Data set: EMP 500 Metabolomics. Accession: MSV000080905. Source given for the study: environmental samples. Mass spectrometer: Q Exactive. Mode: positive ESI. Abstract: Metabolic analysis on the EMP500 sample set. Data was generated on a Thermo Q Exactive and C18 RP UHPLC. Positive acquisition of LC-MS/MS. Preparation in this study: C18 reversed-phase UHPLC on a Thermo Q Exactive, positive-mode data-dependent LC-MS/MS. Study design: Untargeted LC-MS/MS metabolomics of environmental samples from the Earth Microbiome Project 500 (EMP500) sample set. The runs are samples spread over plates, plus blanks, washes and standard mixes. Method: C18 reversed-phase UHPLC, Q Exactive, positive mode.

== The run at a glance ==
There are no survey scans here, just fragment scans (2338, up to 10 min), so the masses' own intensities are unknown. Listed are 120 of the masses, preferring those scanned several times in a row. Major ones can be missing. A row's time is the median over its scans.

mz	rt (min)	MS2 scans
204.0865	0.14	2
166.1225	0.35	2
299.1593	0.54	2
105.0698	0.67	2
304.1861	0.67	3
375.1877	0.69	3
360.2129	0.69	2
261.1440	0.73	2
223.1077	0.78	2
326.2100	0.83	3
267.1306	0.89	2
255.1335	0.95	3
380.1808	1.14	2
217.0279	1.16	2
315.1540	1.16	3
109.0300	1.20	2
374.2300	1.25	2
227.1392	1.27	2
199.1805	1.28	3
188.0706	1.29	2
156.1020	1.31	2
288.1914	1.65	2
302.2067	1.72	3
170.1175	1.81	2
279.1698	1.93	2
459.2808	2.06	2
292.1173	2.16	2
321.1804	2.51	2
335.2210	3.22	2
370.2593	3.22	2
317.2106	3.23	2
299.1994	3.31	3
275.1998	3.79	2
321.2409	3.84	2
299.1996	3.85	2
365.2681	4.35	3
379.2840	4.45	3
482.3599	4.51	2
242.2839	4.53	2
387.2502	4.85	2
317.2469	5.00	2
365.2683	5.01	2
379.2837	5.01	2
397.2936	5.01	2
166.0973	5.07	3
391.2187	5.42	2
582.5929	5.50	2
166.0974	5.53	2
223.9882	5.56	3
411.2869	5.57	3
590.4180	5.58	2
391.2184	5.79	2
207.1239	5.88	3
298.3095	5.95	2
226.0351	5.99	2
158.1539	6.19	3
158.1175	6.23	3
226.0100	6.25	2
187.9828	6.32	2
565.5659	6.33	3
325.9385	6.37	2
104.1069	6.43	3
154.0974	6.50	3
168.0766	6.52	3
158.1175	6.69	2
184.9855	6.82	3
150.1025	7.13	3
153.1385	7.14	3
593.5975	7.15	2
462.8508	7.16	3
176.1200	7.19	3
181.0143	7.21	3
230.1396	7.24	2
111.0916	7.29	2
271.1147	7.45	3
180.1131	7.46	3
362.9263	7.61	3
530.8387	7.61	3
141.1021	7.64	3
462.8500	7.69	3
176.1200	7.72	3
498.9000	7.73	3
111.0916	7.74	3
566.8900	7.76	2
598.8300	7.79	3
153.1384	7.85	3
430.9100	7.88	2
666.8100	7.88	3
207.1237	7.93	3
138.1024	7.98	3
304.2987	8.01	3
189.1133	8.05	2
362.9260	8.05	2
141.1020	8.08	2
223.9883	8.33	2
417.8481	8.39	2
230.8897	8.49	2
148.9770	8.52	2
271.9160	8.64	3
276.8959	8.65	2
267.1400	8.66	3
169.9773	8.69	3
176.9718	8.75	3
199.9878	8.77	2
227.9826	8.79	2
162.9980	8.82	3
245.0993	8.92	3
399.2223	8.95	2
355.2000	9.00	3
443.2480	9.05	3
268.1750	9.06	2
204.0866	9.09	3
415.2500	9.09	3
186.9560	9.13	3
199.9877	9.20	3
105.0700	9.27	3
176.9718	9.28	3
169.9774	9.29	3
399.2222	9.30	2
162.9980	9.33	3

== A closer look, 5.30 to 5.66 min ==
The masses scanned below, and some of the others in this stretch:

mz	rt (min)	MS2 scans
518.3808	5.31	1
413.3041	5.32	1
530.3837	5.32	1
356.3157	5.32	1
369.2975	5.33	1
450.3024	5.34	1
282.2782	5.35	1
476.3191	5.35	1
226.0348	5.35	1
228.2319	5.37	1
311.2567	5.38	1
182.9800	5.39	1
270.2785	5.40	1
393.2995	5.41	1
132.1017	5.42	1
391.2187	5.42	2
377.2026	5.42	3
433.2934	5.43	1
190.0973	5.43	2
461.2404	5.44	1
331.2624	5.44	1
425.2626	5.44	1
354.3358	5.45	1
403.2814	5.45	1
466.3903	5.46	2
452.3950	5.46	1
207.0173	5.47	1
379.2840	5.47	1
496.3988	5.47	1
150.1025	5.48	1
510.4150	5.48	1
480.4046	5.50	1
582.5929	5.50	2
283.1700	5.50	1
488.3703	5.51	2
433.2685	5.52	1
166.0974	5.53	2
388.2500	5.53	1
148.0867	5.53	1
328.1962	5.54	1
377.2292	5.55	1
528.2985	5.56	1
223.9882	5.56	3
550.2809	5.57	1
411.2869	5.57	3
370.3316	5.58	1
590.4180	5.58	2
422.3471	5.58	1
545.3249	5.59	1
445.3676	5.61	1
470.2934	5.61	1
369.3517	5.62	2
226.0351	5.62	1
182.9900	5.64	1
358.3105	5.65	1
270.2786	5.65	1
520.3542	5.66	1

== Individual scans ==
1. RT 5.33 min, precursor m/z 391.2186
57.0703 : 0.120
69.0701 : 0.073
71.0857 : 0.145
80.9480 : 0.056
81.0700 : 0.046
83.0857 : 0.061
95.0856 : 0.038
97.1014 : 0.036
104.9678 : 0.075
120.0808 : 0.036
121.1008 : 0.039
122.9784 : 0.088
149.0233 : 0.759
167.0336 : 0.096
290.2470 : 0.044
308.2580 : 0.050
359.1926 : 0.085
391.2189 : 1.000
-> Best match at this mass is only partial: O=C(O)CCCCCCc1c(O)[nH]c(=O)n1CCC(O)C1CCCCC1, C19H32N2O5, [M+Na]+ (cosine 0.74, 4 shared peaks). Precursor loses CH4O to 359.1926. By mass alone: 121.1008 C9H13+, 83.0857 C6H11+, 81.0700 C6H9+, 71.0857 C5H11+, 69.0701 C5H9+, 57.0703 C4H9+.

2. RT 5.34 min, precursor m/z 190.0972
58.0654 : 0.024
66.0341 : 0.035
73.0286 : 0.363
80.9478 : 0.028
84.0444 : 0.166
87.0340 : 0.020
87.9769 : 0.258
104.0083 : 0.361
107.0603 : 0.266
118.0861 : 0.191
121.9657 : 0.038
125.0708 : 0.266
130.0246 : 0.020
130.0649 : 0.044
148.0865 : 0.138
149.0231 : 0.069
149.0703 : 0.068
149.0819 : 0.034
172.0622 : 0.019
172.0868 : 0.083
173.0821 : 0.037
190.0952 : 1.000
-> Precursor loses H2O to 172.0868, C2H2O to 148.0865. By mass alone: 172.0868 C10H10N3+, 148.0865 C8H10N3+, 130.0649 C9H8N+, 107.0603 C6H7N2+, 84.0444 C4H6NO+, 66.0341 C4H4N+, 58.0654 C3H8N+. Often a marker: 84.0444 (glutamate or glutamine fragment); isomers are possible.

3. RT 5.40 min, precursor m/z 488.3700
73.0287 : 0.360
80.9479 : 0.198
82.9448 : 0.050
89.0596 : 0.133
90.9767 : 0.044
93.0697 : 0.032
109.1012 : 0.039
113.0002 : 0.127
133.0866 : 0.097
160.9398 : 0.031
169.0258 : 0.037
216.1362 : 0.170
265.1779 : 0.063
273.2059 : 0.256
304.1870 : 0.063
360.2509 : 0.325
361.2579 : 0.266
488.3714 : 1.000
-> By mass alone: 133.0866 C6H13O3+, 109.1012 C8H13+, 93.0697 C7H9+, 89.0596 C4H9O2+, 73.0287 C3H5O2+. Often a marker: 133.0866 (polyethylene glycol unit), 89.0596 (polyethylene glycol unit); isomers are possible.

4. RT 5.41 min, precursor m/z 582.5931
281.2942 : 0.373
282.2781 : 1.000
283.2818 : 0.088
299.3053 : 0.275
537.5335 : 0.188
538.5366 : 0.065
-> [M+NH4]+ of C36H72N2O2; a weak lead is N-[2-(hexadecanoylamino)ethyl]octadecanamide, CCCCCCCCCCCCCCCCCC(=O)NCCNC(=O)CCCCCCCCCCCCCCC or something close to it.
Peak assignments:
m/z 537.5335 C34H69N2O2+ loss of C2H7N
m/z 299.3053 C18H39N2O+
m/z 282.2781 C18H36NO+
m/z 281.2942 C18H37N2+

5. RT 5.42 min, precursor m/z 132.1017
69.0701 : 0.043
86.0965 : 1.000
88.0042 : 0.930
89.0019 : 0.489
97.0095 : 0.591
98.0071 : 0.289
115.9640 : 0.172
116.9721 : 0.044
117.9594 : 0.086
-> [M+H]+ of C6H13NO2; a weak lead is Leucine, CC(C)CC(N)C(=O)O or something close to it. Some main peaks are unassigned, so the spectrum may be mixed.

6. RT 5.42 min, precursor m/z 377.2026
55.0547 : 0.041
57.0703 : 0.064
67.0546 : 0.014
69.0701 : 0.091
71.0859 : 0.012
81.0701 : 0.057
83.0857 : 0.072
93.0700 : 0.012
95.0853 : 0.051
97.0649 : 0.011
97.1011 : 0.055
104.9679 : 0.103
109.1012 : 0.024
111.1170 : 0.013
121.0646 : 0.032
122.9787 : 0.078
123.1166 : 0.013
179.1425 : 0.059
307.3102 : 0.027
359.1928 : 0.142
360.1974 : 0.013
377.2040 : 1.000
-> Precursor loses H2O to 359.1928. By mass alone: 123.1166 C9H15+, 111.1170 C8H15+, 109.1012 C8H13+, 97.1011 C7H13+, 97.0649 C6H9O+, 95.0853 C7H11+, 93.0700 C7H9+, 83.0857 C6H11+, 81.0701 C6H9+, 71.0859 C5H11+, 69.0701 C5H9+, 67.0546 C5H7+, 57.0703 C4H9+, 55.0547 C4H7+.

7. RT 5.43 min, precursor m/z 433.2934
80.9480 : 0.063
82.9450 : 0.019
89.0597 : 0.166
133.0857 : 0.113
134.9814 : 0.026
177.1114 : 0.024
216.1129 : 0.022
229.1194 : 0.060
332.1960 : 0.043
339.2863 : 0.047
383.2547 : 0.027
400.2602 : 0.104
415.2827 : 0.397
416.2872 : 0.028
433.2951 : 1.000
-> Formula candidates: C24H42NaO5+, score 0.19. Precursor loses H2O to 415.2827. By mass alone: 89.0597 C4H9O2+. Often a marker: 89.0597 (polyethylene glycol unit); isomers are possible.

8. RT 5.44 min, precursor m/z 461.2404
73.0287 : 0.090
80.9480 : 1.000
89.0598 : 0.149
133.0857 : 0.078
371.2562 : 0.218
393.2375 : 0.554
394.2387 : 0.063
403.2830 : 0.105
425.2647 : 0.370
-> Precursor loses HCl to 425.2647. By mass alone: 89.0598 C4H9O2+, 73.0287 C3H5O2+.

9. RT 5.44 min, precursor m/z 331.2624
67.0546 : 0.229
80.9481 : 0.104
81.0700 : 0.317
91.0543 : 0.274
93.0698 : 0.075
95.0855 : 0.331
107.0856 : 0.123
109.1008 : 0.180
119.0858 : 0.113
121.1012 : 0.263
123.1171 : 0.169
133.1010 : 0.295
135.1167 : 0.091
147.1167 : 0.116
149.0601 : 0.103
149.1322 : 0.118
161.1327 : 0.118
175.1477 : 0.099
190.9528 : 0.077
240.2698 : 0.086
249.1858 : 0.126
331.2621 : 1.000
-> Composition C22H35O2+; not identified further.
Peak assignments:
m/z 331.2621 precursor
m/z 249.1858 C16H25O2+ loss of C6H10
m/z 175.1477 C13H19+ loss of C9H16O2
m/z 161.1327 C12H17+ loss of C10H18O2
m/z 149.1322 C11H17+ loss of C11H18O2
m/z 149.0601 C9H9O2+ loss of C13H26
m/z 147.1167 C11H15+ loss of C11H20O2
m/z 135.1167 C10H15+ loss of C12H20O2
m/z 133.1010 C10H13+ loss of C12H22O2
m/z 123.1171 C9H15+
m/z 121.1012 C9H13+
m/z 119.0858 C9H11+
m/z 109.1008 C8H13+
m/z 107.0856 C8H11+
m/z 95.0855 C7H11+
m/z 93.0698 C7H9+
m/z 91.0543 C7H7+
m/z 81.0700 C6H9+
m/z 67.0546 C5H7+

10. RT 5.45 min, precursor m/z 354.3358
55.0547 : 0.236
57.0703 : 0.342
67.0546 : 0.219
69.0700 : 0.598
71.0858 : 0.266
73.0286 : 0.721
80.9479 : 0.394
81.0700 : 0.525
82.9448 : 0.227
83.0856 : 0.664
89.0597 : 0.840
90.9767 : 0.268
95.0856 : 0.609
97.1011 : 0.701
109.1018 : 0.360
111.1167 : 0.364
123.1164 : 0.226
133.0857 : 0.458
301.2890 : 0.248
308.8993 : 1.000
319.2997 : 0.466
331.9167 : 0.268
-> Composition C22H44NO2+; not identified further.
Peak assignments:
m/z 319.2997 C22H39O+ loss of H2O + NH3
m/z 301.2890 C22H37+ loss of 2 H2O + NH3
m/z 123.1164 C9H15+
m/z 111.1167 C8H15+
m/z 109.1018 C8H13+
m/z 97.1011 C7H13+
m/z 95.0856 C7H11+
m/z 83.0856 C6H11+
m/z 81.0700 C6H9+
m/z 73.0286 C3H5O2+
m/z 71.0858 C5H11+
m/z 69.0700 C5H9+
m/z 67.0546 C5H7+
m/z 57.0703 C4H9+
m/z 55.0547 C4H7+

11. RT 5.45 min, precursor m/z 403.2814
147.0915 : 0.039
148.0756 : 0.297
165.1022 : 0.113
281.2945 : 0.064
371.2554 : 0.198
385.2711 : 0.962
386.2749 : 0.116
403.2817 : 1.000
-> Formula candidates: C20H39N2O6+, score 0.58; C21H35N6O2+, score 0.18. If right, neutral C20H38N2O6, [M+H]+. If C20H39N2O6+: assigned product ions: 385.2711 C20H37N2O5+, 371.2554 C19H35N2O5+, 281.2945 C18H37N2+, 165.1022 C9H13N2O+, 148.0756 C9H10NO+, 147.0915 C9H11N2+. Precursor loses H2O to 385.2711, CH4O to 371.2554.

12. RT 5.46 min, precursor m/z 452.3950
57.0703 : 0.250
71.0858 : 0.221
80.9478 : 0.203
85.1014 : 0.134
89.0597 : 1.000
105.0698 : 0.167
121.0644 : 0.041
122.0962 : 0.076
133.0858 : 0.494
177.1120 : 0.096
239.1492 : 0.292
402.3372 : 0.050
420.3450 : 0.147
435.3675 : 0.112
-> [M+NH4]+ of C24H50O6; a weak lead is CCCCCCCCCCCCCCOCCOCCOCCOCCOCCO or something close to it. Class: Organooxygen compounds.
Peak assignments:
m/z 435.3675 C24H51O6+ loss of NH3
m/z 239.1492 C10H23O6+
m/z 121.0644 C8H9O+
m/z 105.0698 C8H9+
m/z 85.1014 C6H13+
m/z 71.0858 C5H11+
m/z 57.0703 C4H9+

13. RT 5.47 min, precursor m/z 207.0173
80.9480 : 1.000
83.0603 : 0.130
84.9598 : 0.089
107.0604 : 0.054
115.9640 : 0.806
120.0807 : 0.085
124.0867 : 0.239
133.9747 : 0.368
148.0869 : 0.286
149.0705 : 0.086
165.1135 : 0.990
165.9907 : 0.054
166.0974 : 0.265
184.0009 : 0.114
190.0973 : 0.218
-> By mass alone: 83.0603 C4H7N2+.

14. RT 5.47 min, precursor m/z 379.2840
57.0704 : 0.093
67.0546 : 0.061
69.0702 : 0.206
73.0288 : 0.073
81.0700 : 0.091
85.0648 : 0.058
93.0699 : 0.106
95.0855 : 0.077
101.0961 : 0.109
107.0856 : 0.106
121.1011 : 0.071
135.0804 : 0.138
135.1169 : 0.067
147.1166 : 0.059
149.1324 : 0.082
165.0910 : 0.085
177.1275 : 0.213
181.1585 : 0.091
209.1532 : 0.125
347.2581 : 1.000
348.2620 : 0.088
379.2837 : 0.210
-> Likely formula C23H38O4 ([M+H]+, ion C23H39O4+).
Peak assignments:
m/z 379.2837 precursor
m/z 347.2581 C22H35O3+ loss of CH4O
m/z 209.1532 C13H21O2+ loss of C10H18O2
m/z 181.1585 C12H21O+ loss of C11H18O3
m/z 177.1275 C12H17O+
m/z 165.0910 C10H13O2+
m/z 149.1324 C11H17+
m/z 147.1166 C11H15+
m/z 135.1169 C10H15+
m/z 135.0804 C9H11O+
m/z 121.1011 C9H13+
m/z 107.0856 C8H11+
m/z 101.0961 C6H13O+
m/z 95.0855 C7H11+
m/z 93.0699 C7H9+
m/z 85.0648 C5H9O+
m/z 81.0700 C6H9+
m/z 73.0288 C3H5O2+
m/z 69.0702 C5H9+
m/z 67.0546 C5H7+
m/z 57.0704 C4H9+

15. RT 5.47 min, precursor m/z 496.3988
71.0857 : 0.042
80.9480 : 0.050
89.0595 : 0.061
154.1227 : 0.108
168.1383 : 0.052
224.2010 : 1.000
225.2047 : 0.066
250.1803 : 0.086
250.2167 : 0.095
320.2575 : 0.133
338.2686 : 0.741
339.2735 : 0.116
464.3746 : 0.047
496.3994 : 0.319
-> Ion formula probably C29H54NO5+.
Peak assignments:
m/z 496.3994 precursor
m/z 464.3746 C28H50NO4+ loss of CH4O
m/z 338.2686 C20H36NO3+ loss of C9H18O2
m/z 320.2575 C20H34NO2+ loss of C9H20O3
m/z 250.2167 C16H28NO+
m/z 250.1803 C15H24NO2+
m/z 224.2010 C14H26NO+
m/z 168.1383 C10H18NO+
m/z 154.1227 C9H16NO+
m/z 71.0857 C5H11+

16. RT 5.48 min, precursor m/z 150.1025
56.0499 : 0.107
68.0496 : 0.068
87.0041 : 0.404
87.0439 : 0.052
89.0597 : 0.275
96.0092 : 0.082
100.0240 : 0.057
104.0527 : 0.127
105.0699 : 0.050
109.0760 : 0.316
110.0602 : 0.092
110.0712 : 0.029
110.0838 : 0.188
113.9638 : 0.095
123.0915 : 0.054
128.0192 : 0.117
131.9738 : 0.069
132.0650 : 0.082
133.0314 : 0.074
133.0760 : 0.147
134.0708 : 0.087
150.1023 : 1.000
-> Composition C8H12N3+; not identified further.

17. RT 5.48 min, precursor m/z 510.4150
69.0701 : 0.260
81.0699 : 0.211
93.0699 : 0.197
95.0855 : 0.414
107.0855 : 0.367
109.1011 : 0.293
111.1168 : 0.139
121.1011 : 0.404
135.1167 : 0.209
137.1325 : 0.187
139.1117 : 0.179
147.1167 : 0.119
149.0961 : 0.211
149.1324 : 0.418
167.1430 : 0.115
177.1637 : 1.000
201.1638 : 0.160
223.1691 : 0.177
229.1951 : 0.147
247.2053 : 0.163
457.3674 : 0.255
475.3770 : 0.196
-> Composition C30H56NO5+; not identified further.
Peak assignments:
m/z 475.3770 C30H51O4+ loss of H2O + NH3
m/z 457.3674 C30H49O3+ loss of 2 H2O + NH3
m/z 247.2053 C17H27O+
m/z 229.1951 C17H25+
m/z 223.1691 C14H23O2+
m/z 201.1638 C15H21+
m/z 177.1637 C13H21+
m/z 167.1430 C11H19O+
m/z 149.1324 C11H17+
m/z 149.0961 C10H13O+
m/z 147.1167 C11H15+
m/z 139.1117 C9H15O+
m/z 137.1325 C10H17+
m/z 135.1167 C10H15+
m/z 121.1011 C9H13+
m/z 111.1168 C8H15+
m/z 109.1011 C8H13+
m/z 107.0855 C8H11+
m/z 95.0855 C7H11+
m/z 93.0699 C7H9+
m/z 81.0699 C6H9+
m/z 69.0701 C5H9+

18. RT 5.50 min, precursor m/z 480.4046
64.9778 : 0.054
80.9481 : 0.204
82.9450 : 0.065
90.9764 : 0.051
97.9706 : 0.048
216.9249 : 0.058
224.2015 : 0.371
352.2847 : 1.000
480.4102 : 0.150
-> Ion formula probably C29H54NO4+.
Peak assignments:
m/z 480.4102 precursor
m/z 352.2847 C21H38NO3+ loss of C8H16O
m/z 224.2015 C14H26NO+

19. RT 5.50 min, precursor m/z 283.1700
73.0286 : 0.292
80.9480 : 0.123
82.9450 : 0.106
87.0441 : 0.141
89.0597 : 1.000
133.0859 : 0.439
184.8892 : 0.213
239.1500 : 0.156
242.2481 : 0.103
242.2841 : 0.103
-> Ion formula probably C19H23O2+. May be an in-source fragment.
Peak assignments:
m/z 87.0441 C4H7O2+ loss of C15H16
m/z 73.0286 C3H5O2+

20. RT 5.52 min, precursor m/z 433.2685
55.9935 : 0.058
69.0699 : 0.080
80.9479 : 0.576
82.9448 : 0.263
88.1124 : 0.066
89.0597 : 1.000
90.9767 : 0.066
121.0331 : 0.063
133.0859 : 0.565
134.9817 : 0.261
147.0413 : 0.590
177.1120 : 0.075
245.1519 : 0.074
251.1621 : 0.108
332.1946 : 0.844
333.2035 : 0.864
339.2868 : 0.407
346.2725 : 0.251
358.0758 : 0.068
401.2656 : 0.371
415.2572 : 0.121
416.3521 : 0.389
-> Composition C20H43NaO6P+; not identified further. A better scan would help confirm this.

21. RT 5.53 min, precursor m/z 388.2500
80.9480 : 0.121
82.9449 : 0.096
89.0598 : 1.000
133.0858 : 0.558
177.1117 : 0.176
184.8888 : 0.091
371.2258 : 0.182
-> Formula candidates: C20H38NO4S+, score 0.68. By mass alone: 133.0858 C6H13O3+, 89.0598 C4H9O2+. Often a marker: 133.0858 (polyethylene glycol unit), 89.0598 (polyethylene glycol unit); isomers are possible.

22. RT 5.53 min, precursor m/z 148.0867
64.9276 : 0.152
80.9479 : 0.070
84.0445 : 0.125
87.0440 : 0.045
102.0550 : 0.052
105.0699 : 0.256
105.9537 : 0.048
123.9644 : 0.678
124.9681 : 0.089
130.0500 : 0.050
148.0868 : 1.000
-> Composition C8H10N3+; not identified further. A better scan would help confirm this.

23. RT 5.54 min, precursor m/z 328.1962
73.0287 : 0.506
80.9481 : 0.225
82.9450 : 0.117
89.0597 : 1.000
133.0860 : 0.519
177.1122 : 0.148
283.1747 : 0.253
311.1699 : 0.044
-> [M+NH4]+ of C13H26O8, probably O=COCCOCCOCCOCCOCCOCCO.
Peak assignments:
m/z 311.1699 C13H27O8+ loss of NH3
m/z 283.1747 C12H27O7+ loss of CH3NO
m/z 177.1122 C8H17O4+ (*CCOCCOCCOCCO)
m/z 133.0860 C6H13O3+ (*CCOCCOCCO)
m/z 89.0597 C4H9O2+ (*CCOCCO)
m/z 73.0287 C3H5O2+
Chance of each structure for C13H26O8 [M+NH4]+:
O=COCCOCCOCCOCCOCCOCCO, p=0.75
not listed, p=0.25

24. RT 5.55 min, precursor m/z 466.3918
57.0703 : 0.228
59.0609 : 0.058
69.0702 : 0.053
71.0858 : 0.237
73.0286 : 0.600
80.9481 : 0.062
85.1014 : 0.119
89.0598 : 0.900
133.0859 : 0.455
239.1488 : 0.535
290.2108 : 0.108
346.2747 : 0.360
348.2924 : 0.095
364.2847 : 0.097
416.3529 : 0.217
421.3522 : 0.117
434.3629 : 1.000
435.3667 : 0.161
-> By mass alone: 133.0859 C6H13O3+, 89.0598 C4H9O2+, 85.1014 C6H13+, 73.0286 C3H5O2+, 71.0858 C5H11+, 69.0702 C5H9+, 59.0609 C2H7N2+, 57.0703 C4H9+. Often a marker: 133.0859 (polyethylene glycol unit), 89.0598 (polyethylene glycol unit); isomers are possible.

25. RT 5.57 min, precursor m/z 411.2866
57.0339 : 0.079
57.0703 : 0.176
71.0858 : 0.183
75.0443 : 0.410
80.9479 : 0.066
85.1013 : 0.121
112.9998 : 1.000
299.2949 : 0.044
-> [M+H]+ of C20H43O6P; a weak lead is mlpa(O-16:0), CCCCCCCCCCCCCCCCOCC(O)COP(=O)(O)OC or something close to it.
Peak assignments:
m/z 299.2949 C19H39O2+ loss of CH5O4P
m/z 112.9998 CH6O4P+
m/z 85.1013 C6H13+
m/z 75.0443 C3H7O2+
m/z 71.0858 C5H11+
m/z 57.0703 C4H9+
m/z 57.0339 C3H5O+

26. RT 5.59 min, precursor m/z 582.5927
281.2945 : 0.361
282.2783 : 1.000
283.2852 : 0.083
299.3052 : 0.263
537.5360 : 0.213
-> [M+NH4]+ of C36H72N2O2; a weak lead is N-[2-(hexadecanoylamino)ethyl]octadecanamide, CCCCCCCCCCCCCCCCCC(=O)NCCNC(=O)CCCCCCCCCCCCCCC or something close to it.
Peak assignments:
m/z 537.5360 C34H69N2O2+ loss of C2H7N
m/z 299.3052 C18H39N2O+
m/z 282.2783 C18H36NO+
m/z 281.2945 C18H37N2+

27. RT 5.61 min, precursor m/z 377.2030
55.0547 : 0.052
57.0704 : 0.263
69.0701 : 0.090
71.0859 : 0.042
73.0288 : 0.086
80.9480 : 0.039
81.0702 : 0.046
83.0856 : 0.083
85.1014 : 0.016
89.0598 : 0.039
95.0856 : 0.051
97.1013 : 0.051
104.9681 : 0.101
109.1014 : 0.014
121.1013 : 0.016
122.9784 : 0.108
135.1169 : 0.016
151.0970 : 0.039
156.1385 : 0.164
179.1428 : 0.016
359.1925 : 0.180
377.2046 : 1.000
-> Formula candidates: C15H29N4O7+, score 0.28. Precursor loses H2O to 359.1925. By mass alone: 156.1385 C9H18NO+, 135.1169 C10H15+, 121.1013 C9H13+, 109.1014 C8H13+, 97.1013 C7H13+, 95.0856 C7H11+, 89.0598 C4H9O2+, 85.1014 C6H13+, 83.0856 C6H11+, 81.0702 C6H9+, 73.0288 C3H5O2+, 71.0859 C5H11+, 69.0701 C5H9+, 57.0704 C4H9+, 55.0547 C4H7+.

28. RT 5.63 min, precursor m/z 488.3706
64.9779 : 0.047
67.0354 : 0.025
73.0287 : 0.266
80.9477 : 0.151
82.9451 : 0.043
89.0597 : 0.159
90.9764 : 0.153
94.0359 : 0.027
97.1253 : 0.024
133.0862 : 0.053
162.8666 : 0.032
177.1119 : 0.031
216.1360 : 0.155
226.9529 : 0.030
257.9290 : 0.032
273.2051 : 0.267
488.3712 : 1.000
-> Ion formula probably C30H50NO4+. A better scan would help confirm this.
Peak assignments:
m/z 488.3712 precursor
m/z 273.2051 C15H29O4+
m/z 73.0287 C3H5O2+

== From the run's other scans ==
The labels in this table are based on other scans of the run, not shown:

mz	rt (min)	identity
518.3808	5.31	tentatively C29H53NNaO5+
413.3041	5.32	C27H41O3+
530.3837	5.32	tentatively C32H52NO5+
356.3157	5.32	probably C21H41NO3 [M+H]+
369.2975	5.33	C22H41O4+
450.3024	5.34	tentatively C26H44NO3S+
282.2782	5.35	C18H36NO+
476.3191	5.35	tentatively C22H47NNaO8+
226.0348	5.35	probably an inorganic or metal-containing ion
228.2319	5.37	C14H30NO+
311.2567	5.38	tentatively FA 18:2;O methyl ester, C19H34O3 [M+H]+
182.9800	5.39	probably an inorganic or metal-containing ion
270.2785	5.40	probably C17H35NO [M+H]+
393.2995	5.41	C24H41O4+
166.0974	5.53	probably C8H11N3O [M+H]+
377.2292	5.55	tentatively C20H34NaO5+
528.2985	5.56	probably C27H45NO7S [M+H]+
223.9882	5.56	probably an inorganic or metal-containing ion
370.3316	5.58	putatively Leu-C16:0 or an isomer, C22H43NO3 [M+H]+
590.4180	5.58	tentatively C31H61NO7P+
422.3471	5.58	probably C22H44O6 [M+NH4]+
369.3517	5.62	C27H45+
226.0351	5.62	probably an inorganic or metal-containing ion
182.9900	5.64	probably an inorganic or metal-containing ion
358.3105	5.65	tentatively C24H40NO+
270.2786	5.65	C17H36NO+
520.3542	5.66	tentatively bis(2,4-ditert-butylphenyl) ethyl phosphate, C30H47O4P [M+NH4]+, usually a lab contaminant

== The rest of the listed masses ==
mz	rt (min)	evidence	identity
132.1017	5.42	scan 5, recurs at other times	tentatively Leucine or an isomer, C6H13NO2 [M+H]+ (the spectrum may be mixed) (perhaps background, or a peak's tail)
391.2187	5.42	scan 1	unknown
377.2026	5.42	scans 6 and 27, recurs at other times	unknown (perhaps background, or a peak's tail)
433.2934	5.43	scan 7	unknown
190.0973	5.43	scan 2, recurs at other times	unknown (perhaps background, or a peak's tail)
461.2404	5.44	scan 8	unknown
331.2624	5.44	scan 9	C22H35O2+
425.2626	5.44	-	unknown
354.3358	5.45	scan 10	C22H44NO2+
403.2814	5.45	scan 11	unknown
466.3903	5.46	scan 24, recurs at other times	unknown (perhaps background, or a peak's tail)
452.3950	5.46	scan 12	tentatively CCCCCCCCCCCCCCOCCOCCOCCOCCOCCO or an isomer, C24H50O6 [M+NH4]+, usually a lab contaminant
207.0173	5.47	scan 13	unknown
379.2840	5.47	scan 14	probably C23H38O4 [M+H]+
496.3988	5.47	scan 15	tentatively C29H54NO5+
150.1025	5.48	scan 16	probably C8H12N3+
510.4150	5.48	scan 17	C30H56NO5+
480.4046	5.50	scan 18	tentatively C29H54NO4+
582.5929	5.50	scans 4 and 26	tentatively N-[2-(hexadecanoylamino)ethyl]octadecanamide or an isomer, C36H72N2O2 [M+NH4]+, usually a lab contaminant
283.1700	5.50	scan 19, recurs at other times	tentatively C19H23O2+ (perhaps background, or a peak's tail)
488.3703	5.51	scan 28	tentatively C30H50NO4+
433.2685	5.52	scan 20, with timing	probably [M+Na]+ of the molecule that gives 411.2869 (tentatively mlpa(O-16:0) or an isomer)
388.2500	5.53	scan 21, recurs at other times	unknown (perhaps background, or a peak's tail)
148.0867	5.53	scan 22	probably C8H10N3+
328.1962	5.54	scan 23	likely O=COCCOCCOCCOCCOCCOCCO, C13H26O8 [M+NH4]+, usually a lab contaminant
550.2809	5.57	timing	probably [M+Na]+ of the molecule that gives 528.2985 (C27H45NO7S)
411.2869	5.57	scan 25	tentatively mlpa(O-16:0) or an isomer, C20H43O6P [M+H]+
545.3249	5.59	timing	probably [M+NH4]+ of the molecule that gives 528.2985 (C27H45NO7S)
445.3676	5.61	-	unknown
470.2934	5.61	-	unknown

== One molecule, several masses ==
- At 5.56 min, 3 masses probably come from one molecule, C27H45NO7S: 528.2985 [M+H]+, 550.2809 [M+Na]+ and 545.3249 [M+NH4]+.
- At 5.57 min, 2 masses probably come from one molecule, tentatively mlpa(O-16:0) or an isomer (C20H43O6P): 411.2869 [M+H]+ and 433.2685 [M+Na]+.